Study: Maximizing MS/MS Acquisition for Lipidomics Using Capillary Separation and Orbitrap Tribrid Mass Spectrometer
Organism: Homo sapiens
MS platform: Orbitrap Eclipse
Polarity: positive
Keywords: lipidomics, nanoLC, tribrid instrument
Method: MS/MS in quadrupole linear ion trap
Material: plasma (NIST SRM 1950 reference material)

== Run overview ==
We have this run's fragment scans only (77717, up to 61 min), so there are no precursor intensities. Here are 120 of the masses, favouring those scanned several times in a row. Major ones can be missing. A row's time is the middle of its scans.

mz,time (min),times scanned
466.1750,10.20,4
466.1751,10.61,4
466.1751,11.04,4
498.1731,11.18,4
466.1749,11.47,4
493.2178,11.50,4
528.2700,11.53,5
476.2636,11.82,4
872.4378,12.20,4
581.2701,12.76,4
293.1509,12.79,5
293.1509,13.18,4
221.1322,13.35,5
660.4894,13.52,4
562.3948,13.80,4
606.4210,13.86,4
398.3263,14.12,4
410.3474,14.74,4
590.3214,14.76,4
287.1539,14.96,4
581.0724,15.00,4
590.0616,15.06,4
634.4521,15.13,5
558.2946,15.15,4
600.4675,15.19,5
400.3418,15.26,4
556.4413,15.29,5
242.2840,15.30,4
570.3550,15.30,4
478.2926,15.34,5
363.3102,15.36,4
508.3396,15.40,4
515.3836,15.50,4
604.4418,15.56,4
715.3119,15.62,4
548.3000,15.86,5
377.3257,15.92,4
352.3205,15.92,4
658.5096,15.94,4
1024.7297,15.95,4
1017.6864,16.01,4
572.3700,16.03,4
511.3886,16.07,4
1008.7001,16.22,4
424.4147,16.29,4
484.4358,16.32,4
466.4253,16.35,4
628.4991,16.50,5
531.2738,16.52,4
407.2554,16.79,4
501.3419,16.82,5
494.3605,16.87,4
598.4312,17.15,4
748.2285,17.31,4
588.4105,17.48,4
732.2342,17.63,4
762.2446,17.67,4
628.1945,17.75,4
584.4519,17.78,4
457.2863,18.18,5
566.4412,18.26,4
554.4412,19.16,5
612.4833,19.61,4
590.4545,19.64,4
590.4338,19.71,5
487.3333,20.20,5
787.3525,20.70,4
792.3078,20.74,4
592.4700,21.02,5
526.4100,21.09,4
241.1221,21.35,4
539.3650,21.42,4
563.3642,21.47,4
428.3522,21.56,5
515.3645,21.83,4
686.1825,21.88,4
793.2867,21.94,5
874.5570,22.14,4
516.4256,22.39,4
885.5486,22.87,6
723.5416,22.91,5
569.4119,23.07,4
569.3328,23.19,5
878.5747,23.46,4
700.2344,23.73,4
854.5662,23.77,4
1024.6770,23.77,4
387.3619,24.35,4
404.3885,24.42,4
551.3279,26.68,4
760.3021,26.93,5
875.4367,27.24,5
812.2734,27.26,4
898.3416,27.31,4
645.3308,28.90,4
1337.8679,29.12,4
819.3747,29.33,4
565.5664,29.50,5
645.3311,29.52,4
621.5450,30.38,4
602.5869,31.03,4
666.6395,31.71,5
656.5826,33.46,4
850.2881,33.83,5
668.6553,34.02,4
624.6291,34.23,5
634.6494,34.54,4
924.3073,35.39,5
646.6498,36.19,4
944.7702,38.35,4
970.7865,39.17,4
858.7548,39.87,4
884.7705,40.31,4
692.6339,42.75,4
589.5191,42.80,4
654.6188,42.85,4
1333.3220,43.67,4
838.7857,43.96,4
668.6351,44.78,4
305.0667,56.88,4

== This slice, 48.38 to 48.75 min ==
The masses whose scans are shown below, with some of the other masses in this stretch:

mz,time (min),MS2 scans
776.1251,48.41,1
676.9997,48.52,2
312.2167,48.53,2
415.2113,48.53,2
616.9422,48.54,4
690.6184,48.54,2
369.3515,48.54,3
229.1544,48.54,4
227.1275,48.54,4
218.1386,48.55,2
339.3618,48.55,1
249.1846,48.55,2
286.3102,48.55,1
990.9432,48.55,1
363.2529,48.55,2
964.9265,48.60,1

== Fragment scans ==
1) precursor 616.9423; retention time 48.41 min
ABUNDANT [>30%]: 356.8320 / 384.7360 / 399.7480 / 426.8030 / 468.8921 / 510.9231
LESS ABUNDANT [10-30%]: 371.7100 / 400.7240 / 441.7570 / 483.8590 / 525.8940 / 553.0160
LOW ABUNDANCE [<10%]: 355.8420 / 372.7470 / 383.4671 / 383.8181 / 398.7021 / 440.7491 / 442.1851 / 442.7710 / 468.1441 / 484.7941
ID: Likely inorganic or metal-containing ion.

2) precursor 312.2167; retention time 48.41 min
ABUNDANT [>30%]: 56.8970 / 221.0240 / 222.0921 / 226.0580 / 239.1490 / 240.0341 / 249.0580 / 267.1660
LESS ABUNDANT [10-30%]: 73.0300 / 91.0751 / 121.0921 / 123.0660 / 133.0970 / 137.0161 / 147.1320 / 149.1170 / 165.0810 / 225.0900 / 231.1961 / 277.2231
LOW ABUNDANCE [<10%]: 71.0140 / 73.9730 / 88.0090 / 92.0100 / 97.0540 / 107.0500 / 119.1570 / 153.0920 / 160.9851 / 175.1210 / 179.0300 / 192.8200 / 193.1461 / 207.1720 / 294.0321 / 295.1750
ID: No annotation.

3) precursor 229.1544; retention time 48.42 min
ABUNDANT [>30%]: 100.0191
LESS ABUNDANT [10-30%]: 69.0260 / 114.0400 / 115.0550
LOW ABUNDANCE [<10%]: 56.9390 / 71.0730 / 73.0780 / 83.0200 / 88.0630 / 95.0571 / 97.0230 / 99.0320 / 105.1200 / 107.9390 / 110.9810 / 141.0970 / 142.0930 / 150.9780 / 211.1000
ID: Best ion formula, uncertain: C11H21N2O3+. A better scan would help confirm this.

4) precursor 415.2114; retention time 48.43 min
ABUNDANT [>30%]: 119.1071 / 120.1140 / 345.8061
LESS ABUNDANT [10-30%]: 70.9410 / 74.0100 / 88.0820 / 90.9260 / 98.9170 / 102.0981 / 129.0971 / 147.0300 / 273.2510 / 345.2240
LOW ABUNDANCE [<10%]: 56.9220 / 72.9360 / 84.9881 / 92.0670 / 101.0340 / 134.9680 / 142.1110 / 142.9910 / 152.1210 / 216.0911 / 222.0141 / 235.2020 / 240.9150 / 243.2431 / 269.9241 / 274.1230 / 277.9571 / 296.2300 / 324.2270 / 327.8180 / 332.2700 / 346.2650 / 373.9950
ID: Best ion formula, uncertain: C24H31O6+. A better scan would help confirm this. Much of the strong signal is not assigned to this ion.

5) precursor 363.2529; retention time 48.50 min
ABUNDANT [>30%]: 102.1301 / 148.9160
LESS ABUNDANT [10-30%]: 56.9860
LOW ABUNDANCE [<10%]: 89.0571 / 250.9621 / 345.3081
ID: Best ion formula, uncertain: C22H35O4+. Much of the strong signal is not assigned to this ion.

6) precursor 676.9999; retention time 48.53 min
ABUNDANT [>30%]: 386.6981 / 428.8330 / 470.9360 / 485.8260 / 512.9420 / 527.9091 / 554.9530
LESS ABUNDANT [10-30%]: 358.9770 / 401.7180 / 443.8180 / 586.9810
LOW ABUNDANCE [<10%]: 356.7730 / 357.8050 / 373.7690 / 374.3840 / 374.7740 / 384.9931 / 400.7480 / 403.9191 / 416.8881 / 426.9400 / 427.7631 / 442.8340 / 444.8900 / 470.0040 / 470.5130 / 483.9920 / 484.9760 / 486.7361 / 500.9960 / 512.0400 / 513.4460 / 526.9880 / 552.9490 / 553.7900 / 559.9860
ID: Likely inorganic or metal-containing ion.

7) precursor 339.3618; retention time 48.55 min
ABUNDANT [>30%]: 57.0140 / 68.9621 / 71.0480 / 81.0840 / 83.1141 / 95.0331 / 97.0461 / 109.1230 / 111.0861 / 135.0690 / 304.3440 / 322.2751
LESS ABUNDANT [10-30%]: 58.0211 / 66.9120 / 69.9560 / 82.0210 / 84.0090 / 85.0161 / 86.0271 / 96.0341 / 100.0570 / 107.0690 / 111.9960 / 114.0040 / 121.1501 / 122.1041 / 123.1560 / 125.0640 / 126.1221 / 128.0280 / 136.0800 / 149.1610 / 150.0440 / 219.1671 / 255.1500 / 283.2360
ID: Not annotated.

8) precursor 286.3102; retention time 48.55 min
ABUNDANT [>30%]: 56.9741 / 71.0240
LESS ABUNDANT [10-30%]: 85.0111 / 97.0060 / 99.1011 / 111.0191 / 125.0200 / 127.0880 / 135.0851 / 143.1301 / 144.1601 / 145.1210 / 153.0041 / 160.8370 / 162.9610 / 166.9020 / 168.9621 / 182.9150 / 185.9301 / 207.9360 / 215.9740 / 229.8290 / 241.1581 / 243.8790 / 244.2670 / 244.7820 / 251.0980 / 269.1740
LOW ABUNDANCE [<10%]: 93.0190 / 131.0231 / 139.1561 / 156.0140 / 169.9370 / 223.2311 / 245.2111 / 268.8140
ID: Best ion formula, uncertain: C18H40NO+. Much of the strong signal is not assigned to this ion.

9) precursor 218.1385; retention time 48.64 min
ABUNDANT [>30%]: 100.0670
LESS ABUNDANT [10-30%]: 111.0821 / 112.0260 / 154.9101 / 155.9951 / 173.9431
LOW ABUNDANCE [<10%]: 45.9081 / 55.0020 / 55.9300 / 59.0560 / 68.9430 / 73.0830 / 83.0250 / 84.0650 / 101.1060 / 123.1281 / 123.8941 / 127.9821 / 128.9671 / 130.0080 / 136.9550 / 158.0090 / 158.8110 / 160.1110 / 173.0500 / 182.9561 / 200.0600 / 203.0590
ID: Best ion formula, uncertain: C10H20NO4+. Much of the strong signal is not assigned to this ion.

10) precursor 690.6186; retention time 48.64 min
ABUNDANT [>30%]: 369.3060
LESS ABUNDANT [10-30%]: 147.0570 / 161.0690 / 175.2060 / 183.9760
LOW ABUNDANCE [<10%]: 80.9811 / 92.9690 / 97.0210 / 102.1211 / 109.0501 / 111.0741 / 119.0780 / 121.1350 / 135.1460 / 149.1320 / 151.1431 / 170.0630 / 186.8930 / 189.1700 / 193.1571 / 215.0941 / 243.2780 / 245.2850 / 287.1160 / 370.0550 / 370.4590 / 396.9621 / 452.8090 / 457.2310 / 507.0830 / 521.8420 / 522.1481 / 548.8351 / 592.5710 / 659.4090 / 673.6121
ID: Best ion formula, uncertain: C47H80NO2+. A better scan would help confirm this.

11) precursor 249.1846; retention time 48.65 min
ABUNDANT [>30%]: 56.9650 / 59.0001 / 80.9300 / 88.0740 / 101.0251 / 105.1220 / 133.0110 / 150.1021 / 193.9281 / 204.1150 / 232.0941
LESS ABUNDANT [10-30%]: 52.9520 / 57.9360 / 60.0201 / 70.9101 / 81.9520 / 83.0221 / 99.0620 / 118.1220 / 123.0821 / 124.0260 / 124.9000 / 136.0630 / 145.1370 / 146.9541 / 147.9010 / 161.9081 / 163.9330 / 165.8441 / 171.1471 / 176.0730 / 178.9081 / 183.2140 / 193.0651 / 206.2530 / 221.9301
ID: Unassigned.

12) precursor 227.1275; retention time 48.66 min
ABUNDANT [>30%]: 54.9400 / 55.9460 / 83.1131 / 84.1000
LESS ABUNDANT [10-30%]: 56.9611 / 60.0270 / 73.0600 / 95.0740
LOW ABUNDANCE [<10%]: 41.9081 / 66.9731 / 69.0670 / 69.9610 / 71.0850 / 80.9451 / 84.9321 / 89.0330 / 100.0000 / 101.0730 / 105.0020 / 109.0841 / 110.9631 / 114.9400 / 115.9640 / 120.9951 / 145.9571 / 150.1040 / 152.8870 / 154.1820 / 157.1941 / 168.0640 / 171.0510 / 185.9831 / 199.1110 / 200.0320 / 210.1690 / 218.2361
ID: Ion formula C12H19O4+; adduct and structure open. A better scan would help confirm this. Much of the strong signal is not assigned to this ion.

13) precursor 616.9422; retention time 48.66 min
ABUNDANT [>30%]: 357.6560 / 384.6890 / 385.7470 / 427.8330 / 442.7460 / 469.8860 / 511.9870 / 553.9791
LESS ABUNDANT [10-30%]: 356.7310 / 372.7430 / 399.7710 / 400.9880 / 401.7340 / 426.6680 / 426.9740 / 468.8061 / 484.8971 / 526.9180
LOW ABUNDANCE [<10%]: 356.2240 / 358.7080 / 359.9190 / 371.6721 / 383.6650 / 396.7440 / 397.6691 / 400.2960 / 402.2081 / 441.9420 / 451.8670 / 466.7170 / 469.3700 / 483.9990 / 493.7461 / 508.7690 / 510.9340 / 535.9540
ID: Likely inorganic or metal-containing ion.

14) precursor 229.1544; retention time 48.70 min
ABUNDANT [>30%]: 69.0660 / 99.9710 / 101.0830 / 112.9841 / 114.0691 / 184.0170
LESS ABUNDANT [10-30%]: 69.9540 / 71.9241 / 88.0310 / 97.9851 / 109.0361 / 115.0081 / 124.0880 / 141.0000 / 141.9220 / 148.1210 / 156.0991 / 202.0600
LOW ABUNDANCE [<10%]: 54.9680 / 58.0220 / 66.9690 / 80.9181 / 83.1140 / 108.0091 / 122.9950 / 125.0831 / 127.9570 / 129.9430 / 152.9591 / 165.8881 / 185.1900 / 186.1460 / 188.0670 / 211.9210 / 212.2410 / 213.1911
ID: Best ion formula, uncertain: C11H21N2O3+. A better scan would help confirm this. Much of the strong signal is not assigned to this ion.

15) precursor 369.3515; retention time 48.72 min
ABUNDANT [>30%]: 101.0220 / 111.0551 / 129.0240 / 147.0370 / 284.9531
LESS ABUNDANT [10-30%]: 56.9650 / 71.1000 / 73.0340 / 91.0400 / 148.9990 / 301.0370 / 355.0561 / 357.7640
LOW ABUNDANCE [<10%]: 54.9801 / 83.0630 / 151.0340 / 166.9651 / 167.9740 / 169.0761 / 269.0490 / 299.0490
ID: Best ion formula, uncertain: C27H45+. May be an in-source fragment. Much of the strong signal is not assigned to this ion.

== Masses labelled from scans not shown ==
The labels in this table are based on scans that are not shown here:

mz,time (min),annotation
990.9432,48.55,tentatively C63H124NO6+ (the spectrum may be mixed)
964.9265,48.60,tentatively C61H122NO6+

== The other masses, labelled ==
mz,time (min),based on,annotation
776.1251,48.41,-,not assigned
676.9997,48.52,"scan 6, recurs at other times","probably an inorganic or metal-containing ion (perhaps background, or a peak's tail)"
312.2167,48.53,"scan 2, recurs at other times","not assigned (perhaps background, or a peak's tail)"
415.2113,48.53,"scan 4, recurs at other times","tentatively C24H31O6+ (the spectrum may be mixed) (perhaps background, or a peak's tail)"
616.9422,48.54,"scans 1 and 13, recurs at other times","probably an inorganic or metal-containing ion (perhaps background, or a peak's tail)"
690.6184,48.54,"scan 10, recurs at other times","tentatively C47H80NO2+ (perhaps background, or a peak's tail)"
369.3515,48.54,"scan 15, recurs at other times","tentatively C27H45+ (the spectrum may be mixed) (perhaps background, or a peak's tail)"
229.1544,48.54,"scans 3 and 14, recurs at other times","tentatively C11H21N2O3+ (perhaps background, or a peak's tail)"
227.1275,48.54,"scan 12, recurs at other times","probably C12H19O4+ (the spectrum may be mixed) (perhaps background, or a peak's tail)"
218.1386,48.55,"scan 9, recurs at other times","tentatively C10H20NO4+ (the spectrum may be mixed) (perhaps background, or a peak's tail)"
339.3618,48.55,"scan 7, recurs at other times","not assigned (perhaps background, or a peak's tail)"
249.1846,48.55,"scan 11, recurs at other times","not assigned (perhaps background, or a peak's tail)"
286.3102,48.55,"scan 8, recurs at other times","tentatively C18H40NO+ (the spectrum may be mixed) (perhaps background, or a peak's tail)"
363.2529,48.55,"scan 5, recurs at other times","tentatively C22H35O4+ (the spectrum may be mixed) (perhaps background, or a peak's tail)"